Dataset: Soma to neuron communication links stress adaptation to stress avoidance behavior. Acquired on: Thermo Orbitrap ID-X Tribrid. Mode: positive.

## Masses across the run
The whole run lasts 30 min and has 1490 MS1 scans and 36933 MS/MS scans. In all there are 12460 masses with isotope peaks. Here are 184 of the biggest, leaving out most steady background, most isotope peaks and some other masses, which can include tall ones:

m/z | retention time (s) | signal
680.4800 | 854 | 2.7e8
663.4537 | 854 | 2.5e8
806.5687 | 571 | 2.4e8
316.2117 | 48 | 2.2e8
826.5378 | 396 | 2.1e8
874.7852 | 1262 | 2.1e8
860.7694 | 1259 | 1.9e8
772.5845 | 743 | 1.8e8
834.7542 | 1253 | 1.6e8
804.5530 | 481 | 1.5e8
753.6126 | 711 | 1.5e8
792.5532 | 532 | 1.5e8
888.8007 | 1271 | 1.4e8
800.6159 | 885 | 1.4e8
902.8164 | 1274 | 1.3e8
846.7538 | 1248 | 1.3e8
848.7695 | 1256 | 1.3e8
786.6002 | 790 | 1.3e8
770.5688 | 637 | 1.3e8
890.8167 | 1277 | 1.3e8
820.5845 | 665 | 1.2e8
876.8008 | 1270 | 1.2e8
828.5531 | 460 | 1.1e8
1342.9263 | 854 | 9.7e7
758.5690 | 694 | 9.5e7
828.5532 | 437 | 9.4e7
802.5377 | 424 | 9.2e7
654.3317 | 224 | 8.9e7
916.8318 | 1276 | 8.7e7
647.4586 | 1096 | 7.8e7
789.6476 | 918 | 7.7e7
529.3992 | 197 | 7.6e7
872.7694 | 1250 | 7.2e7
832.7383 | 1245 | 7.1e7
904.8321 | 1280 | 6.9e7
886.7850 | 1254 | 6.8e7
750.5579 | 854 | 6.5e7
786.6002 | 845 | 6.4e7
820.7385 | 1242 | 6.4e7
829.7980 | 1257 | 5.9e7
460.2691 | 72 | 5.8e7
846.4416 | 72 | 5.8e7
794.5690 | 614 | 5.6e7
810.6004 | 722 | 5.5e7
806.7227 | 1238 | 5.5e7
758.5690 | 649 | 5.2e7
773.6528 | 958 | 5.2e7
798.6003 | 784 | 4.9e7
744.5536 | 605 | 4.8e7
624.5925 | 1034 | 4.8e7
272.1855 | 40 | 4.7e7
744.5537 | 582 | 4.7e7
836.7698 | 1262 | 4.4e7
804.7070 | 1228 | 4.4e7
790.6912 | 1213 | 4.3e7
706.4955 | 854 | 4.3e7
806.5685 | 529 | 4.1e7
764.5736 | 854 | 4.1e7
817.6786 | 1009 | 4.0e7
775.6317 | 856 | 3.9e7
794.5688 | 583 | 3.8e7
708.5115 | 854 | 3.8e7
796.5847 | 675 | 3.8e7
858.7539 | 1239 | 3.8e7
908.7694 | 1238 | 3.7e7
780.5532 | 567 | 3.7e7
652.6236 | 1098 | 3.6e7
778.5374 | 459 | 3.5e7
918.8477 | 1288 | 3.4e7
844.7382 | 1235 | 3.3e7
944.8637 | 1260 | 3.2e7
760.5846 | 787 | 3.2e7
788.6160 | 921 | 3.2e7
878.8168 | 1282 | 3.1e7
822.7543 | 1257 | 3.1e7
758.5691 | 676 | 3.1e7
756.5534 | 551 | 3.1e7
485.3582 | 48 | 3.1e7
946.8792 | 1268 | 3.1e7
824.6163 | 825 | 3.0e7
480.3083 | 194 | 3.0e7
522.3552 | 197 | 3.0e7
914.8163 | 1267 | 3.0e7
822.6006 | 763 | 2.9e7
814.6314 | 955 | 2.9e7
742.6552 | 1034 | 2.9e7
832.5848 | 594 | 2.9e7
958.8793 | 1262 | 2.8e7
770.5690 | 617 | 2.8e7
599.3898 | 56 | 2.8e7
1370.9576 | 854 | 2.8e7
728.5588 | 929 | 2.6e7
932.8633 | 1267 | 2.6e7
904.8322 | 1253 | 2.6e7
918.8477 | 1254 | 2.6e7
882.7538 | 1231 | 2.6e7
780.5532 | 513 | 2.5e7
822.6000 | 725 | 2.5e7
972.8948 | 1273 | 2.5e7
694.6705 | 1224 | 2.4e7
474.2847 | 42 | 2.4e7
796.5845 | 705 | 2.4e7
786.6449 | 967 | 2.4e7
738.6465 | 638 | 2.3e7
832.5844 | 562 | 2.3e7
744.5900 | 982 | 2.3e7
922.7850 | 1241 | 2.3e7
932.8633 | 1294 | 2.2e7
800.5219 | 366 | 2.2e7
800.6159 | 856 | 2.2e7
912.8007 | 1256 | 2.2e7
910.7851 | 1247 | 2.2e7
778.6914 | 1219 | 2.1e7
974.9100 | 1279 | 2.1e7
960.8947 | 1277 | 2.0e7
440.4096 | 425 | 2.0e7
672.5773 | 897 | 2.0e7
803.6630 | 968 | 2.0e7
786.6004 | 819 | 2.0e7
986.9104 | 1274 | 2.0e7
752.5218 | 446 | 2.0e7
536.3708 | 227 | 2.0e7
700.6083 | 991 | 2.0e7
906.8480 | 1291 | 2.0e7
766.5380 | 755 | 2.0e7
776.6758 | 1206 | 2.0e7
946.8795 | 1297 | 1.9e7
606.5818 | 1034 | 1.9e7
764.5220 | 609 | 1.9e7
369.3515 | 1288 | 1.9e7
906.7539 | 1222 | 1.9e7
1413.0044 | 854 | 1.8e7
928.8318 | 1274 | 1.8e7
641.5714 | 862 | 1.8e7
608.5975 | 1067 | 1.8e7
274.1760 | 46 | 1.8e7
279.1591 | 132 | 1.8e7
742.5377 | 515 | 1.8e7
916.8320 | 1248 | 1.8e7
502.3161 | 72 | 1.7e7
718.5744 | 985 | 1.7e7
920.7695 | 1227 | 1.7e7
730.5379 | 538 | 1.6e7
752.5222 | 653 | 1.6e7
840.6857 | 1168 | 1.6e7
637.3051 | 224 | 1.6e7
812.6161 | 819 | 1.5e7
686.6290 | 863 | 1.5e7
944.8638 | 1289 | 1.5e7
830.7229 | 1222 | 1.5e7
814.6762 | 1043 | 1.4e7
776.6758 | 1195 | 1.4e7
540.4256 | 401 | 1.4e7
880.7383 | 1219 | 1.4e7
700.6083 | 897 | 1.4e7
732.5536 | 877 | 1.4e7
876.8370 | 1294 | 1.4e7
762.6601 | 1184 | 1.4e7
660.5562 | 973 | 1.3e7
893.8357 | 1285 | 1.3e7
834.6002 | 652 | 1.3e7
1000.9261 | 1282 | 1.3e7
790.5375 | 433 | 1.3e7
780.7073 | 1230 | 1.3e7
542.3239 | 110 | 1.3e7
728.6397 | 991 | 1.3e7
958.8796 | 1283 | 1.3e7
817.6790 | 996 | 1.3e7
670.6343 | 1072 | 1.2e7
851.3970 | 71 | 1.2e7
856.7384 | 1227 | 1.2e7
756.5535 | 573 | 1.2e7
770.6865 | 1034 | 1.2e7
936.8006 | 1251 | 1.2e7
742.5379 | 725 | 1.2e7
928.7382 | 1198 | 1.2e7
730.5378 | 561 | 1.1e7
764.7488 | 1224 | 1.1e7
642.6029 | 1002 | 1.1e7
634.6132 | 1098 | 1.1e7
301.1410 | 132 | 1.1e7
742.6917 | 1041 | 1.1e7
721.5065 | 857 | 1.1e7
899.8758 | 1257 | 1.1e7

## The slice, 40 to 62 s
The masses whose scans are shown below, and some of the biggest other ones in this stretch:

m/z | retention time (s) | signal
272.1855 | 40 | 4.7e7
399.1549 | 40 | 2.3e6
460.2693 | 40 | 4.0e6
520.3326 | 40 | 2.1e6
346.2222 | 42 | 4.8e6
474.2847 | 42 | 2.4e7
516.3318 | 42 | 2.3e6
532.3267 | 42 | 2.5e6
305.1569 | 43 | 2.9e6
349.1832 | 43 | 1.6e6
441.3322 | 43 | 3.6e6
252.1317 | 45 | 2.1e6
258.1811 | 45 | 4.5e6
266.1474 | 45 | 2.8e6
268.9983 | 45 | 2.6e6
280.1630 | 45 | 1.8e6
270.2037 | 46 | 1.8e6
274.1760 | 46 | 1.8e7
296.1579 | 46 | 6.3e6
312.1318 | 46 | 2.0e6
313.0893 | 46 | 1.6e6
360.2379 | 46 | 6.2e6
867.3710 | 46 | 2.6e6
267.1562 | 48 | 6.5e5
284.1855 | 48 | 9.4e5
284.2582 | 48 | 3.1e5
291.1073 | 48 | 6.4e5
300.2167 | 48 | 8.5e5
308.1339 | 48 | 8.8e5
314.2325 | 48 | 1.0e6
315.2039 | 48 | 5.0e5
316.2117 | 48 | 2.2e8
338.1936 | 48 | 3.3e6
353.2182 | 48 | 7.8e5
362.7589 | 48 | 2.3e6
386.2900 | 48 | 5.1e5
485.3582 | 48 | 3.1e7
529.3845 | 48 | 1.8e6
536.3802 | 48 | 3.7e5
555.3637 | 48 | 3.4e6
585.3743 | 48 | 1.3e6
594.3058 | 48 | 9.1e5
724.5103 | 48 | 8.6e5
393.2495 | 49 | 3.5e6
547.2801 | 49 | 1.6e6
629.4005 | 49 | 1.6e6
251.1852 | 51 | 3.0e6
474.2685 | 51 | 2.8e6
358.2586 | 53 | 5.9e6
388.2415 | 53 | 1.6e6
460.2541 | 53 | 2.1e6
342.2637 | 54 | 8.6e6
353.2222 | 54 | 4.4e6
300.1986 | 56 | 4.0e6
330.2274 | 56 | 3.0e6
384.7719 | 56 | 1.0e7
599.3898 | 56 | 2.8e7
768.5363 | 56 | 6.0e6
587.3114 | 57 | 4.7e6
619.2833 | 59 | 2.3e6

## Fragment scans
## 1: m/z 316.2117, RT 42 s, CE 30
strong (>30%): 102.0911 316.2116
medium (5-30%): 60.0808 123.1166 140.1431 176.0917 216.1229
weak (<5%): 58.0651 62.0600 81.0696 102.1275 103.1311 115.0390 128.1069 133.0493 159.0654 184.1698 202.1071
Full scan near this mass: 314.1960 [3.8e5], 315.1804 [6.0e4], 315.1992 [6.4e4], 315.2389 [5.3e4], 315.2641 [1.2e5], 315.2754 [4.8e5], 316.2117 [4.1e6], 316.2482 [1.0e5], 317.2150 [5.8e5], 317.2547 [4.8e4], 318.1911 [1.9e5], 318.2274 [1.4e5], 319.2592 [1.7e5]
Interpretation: Tentatively COC(=O)CCC(=O)OCCN1C(C)(C)CC(O)CC1(C)C or a related isomer (C16H29NO5, [M+H]+). (p = 0.52).
Fragment ions:
- 58.0651 C3H8N+
- 60.0808 C3H10N+
- 62.0600 C2H8NO+
- 102.0911 C5H12NO+
- 102.1275 C6H16N+
- 123.1166 C9H15+
- 128.1069 C7H14NO+
- 140.1431 C9H18N+
- 159.0654 C7H11O4+
- 176.0917 C7H14NO4+
- 216.1229 C10H18NO4+
- 316.2116 C16H30NO5+ (precursor)
Candidates for C16H29NO5 [M+H]+, with the chance of each:
- 0.33 COC(=O)CCC(=O)OCCN1C(C)(C)CC(O)CC1(C)C
- 0.13 C=C(CC(=O)OC)OOCCN1C(C)(C)CC(O)CC1(C)C
- 0.04 CC1(C)CC(O)CC(C)(C)N1CCOC(=O)CCCC(=O)O (in silico)
- 0.50 not listed

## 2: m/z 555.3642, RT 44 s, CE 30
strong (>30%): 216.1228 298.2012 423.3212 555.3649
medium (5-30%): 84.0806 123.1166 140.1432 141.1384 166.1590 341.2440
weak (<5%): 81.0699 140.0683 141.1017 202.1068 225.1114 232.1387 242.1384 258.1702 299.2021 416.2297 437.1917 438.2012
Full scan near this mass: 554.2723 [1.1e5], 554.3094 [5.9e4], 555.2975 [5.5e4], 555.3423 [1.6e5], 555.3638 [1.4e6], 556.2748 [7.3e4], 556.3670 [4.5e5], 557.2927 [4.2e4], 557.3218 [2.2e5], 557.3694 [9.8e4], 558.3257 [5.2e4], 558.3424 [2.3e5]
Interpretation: C29H51N2O8+; most likely C29H50N2O8 as [M+H]+. No structure assigned. This scan alone may not settle the call. (p = 0.83).
Fragment ions:
- 81.0699 C6H9+
- 84.0806 C5H10N+
- 123.1166 C9H15+
- 140.1432 C9H18N+
- 141.1384 C8H17N2+
- 166.1590 C11H20N+
- 202.1068 C9H16NO4+
- 216.1228 C10H18NO4+
- 225.1114 C12H17O4+
- 258.1702 C13H24NO4+
- 298.2012 C16H28NO4+
- 423.3212 C24H43N2O4+
- 555.3649 C29H51N2O8+ (precursor)

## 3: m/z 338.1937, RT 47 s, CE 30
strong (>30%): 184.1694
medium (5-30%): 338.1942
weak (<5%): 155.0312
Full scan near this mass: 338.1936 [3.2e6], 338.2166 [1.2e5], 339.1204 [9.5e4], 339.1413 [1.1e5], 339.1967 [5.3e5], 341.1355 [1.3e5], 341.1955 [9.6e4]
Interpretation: Elutes with scan 1, and together they fit one molecule, C16H29NO5, as [M+H]+ there and [M+Na]+ here. Tentatively COC(=O)CCC(=O)OCCN1C(C)(C)CC(O)CC1(C)C or a related isomer (C16H29NO5, [M+Na]+). Another ion of the same compound would help confirm this. (p = 0.51).
Fragment ions:
- 184.1694 C11H22NO+
- 338.1942 C16H29NNaO5+ (precursor)

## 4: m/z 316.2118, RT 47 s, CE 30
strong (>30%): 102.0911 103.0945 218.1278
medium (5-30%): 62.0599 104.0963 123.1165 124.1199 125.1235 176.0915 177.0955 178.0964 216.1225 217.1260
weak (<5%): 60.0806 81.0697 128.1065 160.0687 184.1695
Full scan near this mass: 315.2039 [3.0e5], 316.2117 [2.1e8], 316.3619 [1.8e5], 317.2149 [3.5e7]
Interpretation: Tentative composition C16H30NO5+. (p = 0.79).
Fragment ions:
- 62.0599 C2H8NO+
- 102.0911 C5H12NO+
- 123.1165 C9H15+
- 176.0915 C7H14NO4+
- 216.1225 C10H18NO4+
Candidates for C16H29NO5 [M+H]+, with the chance of each:
- 0.45 COC(=O)CCC(=O)OCCN1C(C)(C)CC(O)CC1(C)C
- 0.55 not listed

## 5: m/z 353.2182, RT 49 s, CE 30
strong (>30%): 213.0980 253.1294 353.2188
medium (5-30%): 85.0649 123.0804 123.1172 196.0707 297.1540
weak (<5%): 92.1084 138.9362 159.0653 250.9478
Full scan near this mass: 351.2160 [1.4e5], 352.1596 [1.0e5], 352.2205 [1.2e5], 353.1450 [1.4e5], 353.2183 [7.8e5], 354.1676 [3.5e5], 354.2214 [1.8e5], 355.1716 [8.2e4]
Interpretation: Small ions: 123.0804 C8H11O+, 85.0649 C5H9O+.

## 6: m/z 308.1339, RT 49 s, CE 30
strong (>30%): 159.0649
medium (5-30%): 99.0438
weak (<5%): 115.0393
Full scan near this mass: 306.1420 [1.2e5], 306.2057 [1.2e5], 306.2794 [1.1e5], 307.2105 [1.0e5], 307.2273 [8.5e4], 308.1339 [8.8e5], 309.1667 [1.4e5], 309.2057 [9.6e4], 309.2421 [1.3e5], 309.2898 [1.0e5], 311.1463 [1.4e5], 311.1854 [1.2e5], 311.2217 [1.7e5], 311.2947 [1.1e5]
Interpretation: C12H22NO8+; most likely C12H18O8 as [M+NH4]+. No structure assigned. (p = 0.99).
Fragment ions:
- 99.0438 C5H7O2+
- 159.0649 C7H11O4+
Candidates for C12H18O8 [M+NH4]+, with the chance of each:
- 0.11 2,3-diacetyloxypropyl 2-acetyloxypropanoate, CC(=O)OCC(COC(=O)C(C)OC(C)=O)OC(C)=O
- 0.08 2-(3-acetyloxypropanoyloxy)ethyl 3-acetyloxypropanoate, CC(=O)OCCC(=O)OCCOC(=O)CCOC(C)=O
- 0.03 CC(=O)OCC(COC(C)=O)OC(=O)C(C)OC(C)=O (in silico)
- 0.03 5-(1,3-diacetyloxypropan-2-yloxy)-5-oxopentanoic acid, CC(=O)OCC(COC(C)=O)OC(=O)CCCC(=O)O
- 0.75 not listed

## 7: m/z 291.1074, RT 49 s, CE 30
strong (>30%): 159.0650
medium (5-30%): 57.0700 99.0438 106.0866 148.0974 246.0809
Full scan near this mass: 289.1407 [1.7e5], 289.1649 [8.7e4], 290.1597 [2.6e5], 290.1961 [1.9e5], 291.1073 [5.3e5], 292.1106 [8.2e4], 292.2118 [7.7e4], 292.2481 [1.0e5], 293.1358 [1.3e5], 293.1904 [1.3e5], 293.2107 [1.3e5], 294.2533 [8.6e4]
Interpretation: Comes out with scan 6, and together they fit one molecule, C12H18O8, as [M+NH4]+ there and [M+H]+ here. So this ion is probably C12H19O8+.
Fragment ions:
- 57.0700 C4H9+
- 99.0438 C5H7O2+
- 159.0650 C7H11O4+

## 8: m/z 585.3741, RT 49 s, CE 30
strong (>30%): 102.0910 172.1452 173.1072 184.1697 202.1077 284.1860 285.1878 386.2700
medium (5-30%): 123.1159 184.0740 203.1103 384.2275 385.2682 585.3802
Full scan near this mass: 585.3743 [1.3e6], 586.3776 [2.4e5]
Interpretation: Small ions: 173.1072 C11H13N2+, 102.0910 C5H12NO+.

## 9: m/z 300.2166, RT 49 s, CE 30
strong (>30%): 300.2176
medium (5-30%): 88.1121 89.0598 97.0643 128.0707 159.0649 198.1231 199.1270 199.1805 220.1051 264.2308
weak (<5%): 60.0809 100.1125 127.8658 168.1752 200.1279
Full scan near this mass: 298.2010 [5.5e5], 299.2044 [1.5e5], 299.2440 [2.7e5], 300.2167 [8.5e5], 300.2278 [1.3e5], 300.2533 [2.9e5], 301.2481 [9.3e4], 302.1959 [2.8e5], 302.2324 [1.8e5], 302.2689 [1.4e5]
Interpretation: Tentative composition C16H30NO4+. This scan alone may not settle the call. (p = 0.73).
Fragment ions:
- 60.0809 C3H10N+
- 88.1121 C5H14N+
- 97.0643 C6H9O+
- 100.1125 C6H14N+
- 128.0707 C6H10NO2+
- 159.0649 C7H11O4+
- 168.1752 C11H22N+
- 300.2176 C16H30NO4+ (precursor)

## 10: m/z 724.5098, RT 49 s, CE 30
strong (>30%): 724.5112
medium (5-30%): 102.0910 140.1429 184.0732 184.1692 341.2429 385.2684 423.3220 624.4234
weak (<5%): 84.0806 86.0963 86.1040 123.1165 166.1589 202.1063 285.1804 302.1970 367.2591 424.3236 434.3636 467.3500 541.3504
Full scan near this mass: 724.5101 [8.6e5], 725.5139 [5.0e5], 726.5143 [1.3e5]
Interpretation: Small ions: 166.1589 C11H20N+, 140.1429 C9H18N+, 123.1165 C9H15+, 102.0910 C5H12NO+, 86.0963 C5H12N+, 84.0806 C5H10N+.

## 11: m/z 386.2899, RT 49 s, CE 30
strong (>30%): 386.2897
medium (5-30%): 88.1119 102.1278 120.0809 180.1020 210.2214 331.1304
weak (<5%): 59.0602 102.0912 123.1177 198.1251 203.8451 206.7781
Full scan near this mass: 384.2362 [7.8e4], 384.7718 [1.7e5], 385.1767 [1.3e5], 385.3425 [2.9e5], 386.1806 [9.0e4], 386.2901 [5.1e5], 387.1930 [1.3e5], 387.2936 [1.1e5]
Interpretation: Tentative composition C21H40NO5+. (p = 0.54).
Fragment ions:
- 88.1119 C5H14N+
- 102.0912 C5H12NO+
- 102.1278 C6H16N+
- 120.0809 C8H10N+
- 180.1020 C10H14NO2+
- 210.2214 C14H28N+
- 386.2897 C21H40NO5+ (precursor)

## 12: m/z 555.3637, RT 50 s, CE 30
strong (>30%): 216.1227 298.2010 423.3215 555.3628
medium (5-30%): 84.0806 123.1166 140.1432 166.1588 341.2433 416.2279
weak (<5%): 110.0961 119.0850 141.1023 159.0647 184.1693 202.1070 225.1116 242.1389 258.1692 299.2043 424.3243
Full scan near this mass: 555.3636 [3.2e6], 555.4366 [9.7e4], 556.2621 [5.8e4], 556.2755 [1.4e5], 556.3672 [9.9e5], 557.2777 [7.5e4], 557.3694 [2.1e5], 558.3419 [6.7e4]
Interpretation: C29H51N2O8+; most likely C29H50N2O8 as [M+H]+. No structure assigned. (p = 0.87).
Fragment ions:
- 84.0806 C5H10N+
- 123.1166 C9H15+
- 140.1432 C9H18N+
- 166.1588 C11H20N+
- 202.1070 C9H16NO4+
- 216.1227 C10H18NO4+
- 225.1116 C12H17O4+
- 242.1389 C12H20NO4+
- 258.1692 C13H24NO4+
- 298.2010 C16H28NO4+
- 341.2433 C18H33N2O4+
- 416.2279 C20H34NO8+
- 423.3215 C24H43N2O4+
- 555.3628 C29H51N2O8+ (precursor)

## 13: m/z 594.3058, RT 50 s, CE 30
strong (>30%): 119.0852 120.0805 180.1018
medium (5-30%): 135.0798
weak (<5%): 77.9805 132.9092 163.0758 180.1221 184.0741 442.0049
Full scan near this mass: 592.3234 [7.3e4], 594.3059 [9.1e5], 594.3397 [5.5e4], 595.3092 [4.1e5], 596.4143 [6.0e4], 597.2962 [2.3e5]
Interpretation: Small ions: 135.0798 C9H11O+, 120.0805 C8H10N+, 119.0852 C9H11+.

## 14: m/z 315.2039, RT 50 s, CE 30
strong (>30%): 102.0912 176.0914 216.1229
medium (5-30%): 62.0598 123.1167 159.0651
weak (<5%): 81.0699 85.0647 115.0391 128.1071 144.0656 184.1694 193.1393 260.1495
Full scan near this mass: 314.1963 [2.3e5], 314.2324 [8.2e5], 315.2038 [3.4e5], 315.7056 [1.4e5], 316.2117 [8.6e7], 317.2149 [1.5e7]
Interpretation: Small ions: 123.1167 C9H15+, 102.0912 C5H12NO+, 62.0598 C2H8NO+. The spectrum may be mixed.

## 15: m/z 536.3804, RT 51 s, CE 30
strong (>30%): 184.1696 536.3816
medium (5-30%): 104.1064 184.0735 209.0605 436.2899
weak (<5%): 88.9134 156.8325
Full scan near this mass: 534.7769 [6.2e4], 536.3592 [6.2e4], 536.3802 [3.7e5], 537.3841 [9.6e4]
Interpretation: Small ions: 104.1064 C5H14NO+.

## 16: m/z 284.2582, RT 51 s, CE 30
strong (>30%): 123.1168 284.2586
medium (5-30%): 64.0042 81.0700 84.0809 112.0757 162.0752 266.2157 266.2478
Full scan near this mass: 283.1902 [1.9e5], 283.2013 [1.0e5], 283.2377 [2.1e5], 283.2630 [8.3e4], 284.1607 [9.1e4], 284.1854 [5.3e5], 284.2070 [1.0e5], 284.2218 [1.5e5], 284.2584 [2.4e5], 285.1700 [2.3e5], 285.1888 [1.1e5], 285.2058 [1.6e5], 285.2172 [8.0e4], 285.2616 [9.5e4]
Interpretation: Tentative composition C17H34NO2+. (p = 0.87) The spectrum may be mixed.
Fragment ions:
- 81.0700 C6H9+
- 84.0809 C5H10N+
- 112.0757 C6H10NO+
- 123.1168 C9H15+
- 266.2478 C17H32NO+
- 284.2586 C17H34NO2+ (precursor)

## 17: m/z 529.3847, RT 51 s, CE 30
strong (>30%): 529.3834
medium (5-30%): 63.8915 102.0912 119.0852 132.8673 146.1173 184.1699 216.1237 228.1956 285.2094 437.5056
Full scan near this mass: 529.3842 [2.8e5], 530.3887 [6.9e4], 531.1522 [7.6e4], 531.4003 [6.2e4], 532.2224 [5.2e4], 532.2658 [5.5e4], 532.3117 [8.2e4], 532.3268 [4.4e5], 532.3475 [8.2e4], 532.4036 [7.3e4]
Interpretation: The ion is C28H53N2O7+. (p = 0.97).
Fragment ions:
- 102.0912 C5H12NO+
- 119.0852 C9H11+
- 146.1173 C7H16NO2+
- 184.1699 C11H22NO+
- 216.1237 C10H18NO4+
- 228.1956 C13H26NO2+
- 529.3834 C28H53N2O7+ (precursor)

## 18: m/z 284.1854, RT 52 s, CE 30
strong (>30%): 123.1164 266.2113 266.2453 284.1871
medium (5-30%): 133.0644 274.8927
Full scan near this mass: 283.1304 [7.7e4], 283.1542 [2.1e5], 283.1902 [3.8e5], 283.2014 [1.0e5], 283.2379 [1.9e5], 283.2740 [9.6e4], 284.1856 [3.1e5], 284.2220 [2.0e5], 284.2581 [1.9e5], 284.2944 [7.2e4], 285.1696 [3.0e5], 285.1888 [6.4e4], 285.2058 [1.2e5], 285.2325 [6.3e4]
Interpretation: Tentative composition C15H26NO4+. This scan alone may not settle the call. The spectrum may be mixed.

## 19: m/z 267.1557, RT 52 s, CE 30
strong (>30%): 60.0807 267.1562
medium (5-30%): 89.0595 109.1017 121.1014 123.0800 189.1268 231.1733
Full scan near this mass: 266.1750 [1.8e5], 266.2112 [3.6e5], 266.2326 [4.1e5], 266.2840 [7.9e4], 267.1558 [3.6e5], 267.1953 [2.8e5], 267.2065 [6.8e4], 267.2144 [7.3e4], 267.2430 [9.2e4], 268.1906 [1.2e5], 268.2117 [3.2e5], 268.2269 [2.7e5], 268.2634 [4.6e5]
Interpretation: Small ions: 89.0595 C4H9O2+, 60.0807 C3H10N+. The spectrum may be mixed.

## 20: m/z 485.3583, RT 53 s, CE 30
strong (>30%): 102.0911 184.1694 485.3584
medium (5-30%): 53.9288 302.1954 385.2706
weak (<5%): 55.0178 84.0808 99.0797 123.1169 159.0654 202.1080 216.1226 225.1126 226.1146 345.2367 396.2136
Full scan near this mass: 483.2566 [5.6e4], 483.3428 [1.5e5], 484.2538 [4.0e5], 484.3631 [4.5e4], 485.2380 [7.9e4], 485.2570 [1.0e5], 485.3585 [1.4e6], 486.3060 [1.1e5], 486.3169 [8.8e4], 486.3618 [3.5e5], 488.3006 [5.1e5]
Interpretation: C26H49N2O6+; most likely C26H48N2O6 as [M+H]+. No structure assigned. (p = 0.97). Class: Piperidines.
Fragment ions:
- 55.0178 C3H3O+
- 84.0808 C5H10N+
- 99.0797 C6H11O+
- 102.0911 C5H12NO+
- 123.1169 C9H15+
- 159.0654 C7H11O4+
- 184.1694 C11H22NO+
- 202.1080 C9H16NO4+
- 216.1226 C10H18NO4+
- 225.1126 C12H17O4+
- 302.1954 C15H28NO5+
- 485.3584 C26H49N2O6+ (precursor)
Candidates for C26H48N2O6 [M+H]+, with the chance of each:
- 0.49 CC1(C)CC(OC(=O)CCC(=O)OC2CC(C)(C)N(CCO)C(C)(C)C2)CC(C)(C)N1CCO
- 0.05 CCON1C(C)(C)CC(OC(=O)CCC(=O)OC2CC(C)(C)N(OCC)C(C)(C)C2)CC1(C)C
- 0.46 not listed

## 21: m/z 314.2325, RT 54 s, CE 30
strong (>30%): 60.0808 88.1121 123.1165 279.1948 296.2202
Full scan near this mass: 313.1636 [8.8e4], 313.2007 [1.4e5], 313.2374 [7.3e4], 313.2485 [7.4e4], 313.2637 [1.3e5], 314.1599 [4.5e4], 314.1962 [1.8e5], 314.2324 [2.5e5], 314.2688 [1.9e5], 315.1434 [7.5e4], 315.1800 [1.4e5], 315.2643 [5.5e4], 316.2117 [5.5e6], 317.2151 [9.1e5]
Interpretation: The ion is C17H32NO4+. (p = 0.98).
Fragment ions:
- 60.0808 C3H10N+
- 88.1121 C5H14N+
- 123.1165 C9H15+
- 279.1948 C17H27O3+

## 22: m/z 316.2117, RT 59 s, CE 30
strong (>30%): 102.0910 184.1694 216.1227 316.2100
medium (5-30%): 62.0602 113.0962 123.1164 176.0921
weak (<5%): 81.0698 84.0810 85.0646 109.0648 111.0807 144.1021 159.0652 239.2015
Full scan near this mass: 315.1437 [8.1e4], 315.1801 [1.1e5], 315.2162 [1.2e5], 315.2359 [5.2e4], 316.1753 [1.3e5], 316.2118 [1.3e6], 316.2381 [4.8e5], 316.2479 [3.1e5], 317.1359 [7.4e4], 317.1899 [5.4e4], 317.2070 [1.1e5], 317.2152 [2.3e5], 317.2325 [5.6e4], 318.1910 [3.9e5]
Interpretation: Tentatively COC(=O)CCC(=O)OCCN1C(C)(C)CC(O)CC1(C)C or a related isomer (C16H29NO5, [M+H]+). (p = 0.52).
Fragment ions:
- 62.0602 C2H8NO+
- 81.0698 C6H9+
- 84.0810 C5H10N+
- 85.0646 C5H9O+
- 102.0910 C5H12NO+
- 109.0648 C7H9O+
- 111.0807 C7H11O+
- 113.0962 C7H13O+
- 123.1164 C9H15+
- 144.1021 C7H14NO2+
- 159.0652 C7H11O4+
- 176.0921 C7H14NO4+
- 184.1694 C11H22NO+
- 216.1227 C10H18NO4+
- 316.2100 C16H30NO5+ (precursor)
Candidates for C16H29NO5 [M+H]+, with the chance of each:
- 0.33 COC(=O)CCC(=O)OCCN1C(C)(C)CC(O)CC1(C)C
- 0.13 C=C(CC(=O)OC)OOCCN1C(C)(C)CC(O)CC1(C)C
- 0.04 CC1(C)CC(O)CC(C)(C)N1CCOC(=O)CCCC(=O)O (in silico)
- 0.50 not listed

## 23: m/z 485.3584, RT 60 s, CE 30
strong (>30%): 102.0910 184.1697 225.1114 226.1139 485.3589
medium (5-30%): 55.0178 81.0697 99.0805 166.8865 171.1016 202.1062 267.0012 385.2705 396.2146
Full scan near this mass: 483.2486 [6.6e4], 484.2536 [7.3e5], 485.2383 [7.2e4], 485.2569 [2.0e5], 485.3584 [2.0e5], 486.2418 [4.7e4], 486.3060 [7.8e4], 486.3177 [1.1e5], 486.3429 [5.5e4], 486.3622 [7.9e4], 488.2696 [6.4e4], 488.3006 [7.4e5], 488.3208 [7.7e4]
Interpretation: C26H49N2O6+; most likely C26H48N2O6 as [M+H]+. No structure assigned. (p = 0.84) The spectrum may be mixed.
Fragment ions:
- 55.0178 C3H3O+
- 81.0697 C6H9+
- 99.0805 C6H11O+
- 102.0910 C5H12NO+
- 171.1016 C9H15O3+
- 184.1697 C11H22NO+
- 202.1062 C9H16NO4+
- 225.1114 C12H17O4+
- 485.3589 C26H49N2O6+ (precursor)
Candidates for C26H48N2O6 [M+H]+, with the chance of each:
- 0.18 CC1(C)CC(OC(=O)CCC(=O)OC2CC(C)(C)N(CCO)C(C)(C)C2)CC(C)(C)N1CCO
- 0.08 CCON1C(C)(C)CC(OC(=O)CCC(=O)OC2CC(C)(C)N(OCC)C(C)(C)C2)CC1(C)C
- 0.74 not listed

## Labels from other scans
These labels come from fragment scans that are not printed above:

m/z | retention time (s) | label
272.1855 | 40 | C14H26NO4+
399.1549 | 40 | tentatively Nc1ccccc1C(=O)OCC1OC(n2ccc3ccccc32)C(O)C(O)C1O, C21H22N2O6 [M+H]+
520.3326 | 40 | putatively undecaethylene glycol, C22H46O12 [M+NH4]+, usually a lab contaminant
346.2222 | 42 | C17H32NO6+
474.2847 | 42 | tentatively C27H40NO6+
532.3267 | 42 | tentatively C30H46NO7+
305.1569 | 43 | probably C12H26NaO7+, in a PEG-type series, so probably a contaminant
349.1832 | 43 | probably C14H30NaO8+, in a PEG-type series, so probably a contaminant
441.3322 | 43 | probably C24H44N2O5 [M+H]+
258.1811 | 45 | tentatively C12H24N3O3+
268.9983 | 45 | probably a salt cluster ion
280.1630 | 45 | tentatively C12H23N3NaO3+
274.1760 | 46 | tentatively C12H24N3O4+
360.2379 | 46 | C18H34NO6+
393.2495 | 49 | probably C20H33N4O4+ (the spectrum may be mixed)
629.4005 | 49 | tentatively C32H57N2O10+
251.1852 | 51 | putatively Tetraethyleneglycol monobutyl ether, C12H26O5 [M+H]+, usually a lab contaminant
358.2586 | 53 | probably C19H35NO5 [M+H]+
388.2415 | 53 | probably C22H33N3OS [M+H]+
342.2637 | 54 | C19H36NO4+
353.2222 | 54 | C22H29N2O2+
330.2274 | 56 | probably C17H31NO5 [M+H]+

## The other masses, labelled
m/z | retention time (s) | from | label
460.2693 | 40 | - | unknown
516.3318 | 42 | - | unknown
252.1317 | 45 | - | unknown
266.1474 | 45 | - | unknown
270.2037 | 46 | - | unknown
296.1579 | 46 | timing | probably [M+Na]+ of the molecule that gives 274.1760 (tentatively C12H23N3O4)
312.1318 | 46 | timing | probably [M+K]+ of the molecule that gives 274.1760 (tentatively C12H23N3O4)
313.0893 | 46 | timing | probably [M+Na]+ of the molecule that gives 308.1339 (C12H18O8)
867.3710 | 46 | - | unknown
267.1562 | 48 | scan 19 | unknown
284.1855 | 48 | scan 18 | tentatively C15H26NO4+ (the spectrum may be mixed)
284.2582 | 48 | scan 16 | tentatively C17H34NO2+ (the spectrum may be mixed)
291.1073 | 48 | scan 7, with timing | probably [M+H]+ of the molecule that gives 308.1339 (C12H18O8)
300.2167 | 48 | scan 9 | tentatively C16H30NO4+
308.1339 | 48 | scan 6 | probably C12H18O8 [M+NH4]+
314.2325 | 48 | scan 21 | C17H32NO4+
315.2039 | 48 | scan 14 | unknown
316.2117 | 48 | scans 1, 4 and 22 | tentatively COC(=O)CCC(=O)OCCN1C(C)(C)CC(O)CC1(C)C or an isomer, C16H29NO5 [M+H]+, usually a lab contaminant
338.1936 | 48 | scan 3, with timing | probably [M+Na]+ of the molecule that gives 316.2117 (tentatively COC(=O)CCC(=O)OCCN1C(C)(C)CC(O)CC1(C)C or an isomer), usually a lab contaminant
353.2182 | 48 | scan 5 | unknown
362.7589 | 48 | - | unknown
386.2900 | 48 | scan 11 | tentatively C21H40NO5+
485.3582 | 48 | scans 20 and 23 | probably C26H48N2O6 [M+H]+
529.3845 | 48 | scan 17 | C28H53N2O7+
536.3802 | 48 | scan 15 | unknown
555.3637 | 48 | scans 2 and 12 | probably C29H50N2O8 [M+H]+
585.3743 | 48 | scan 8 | unknown
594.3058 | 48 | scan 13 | unknown
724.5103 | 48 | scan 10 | unknown
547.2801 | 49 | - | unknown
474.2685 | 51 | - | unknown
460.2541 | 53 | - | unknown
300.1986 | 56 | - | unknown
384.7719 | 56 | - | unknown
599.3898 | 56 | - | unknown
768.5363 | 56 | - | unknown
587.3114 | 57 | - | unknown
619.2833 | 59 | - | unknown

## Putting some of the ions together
- At 46 s, 3 masses probably come from one molecule, C12H23N3O4: 274.1760 [M+H]+, 296.1579 [M+Na]+ and 312.1318 [M+K]+.
- At 48 s, 2 masses probably come from one molecule, tentatively COC(=O)CCC(=O)OCCN1C(C)(C)CC(O)CC1(C)C or an isomer (C16H29NO5), usually a lab contaminant: 316.2117 [M+H]+ and 338.1936 [M+Na]+.
- At 48 s, 3 masses probably come from one molecule, C12H18O8: 308.1339 [M+NH4]+, 291.1073 [M+H]+ and 313.0893 [M+Na]+.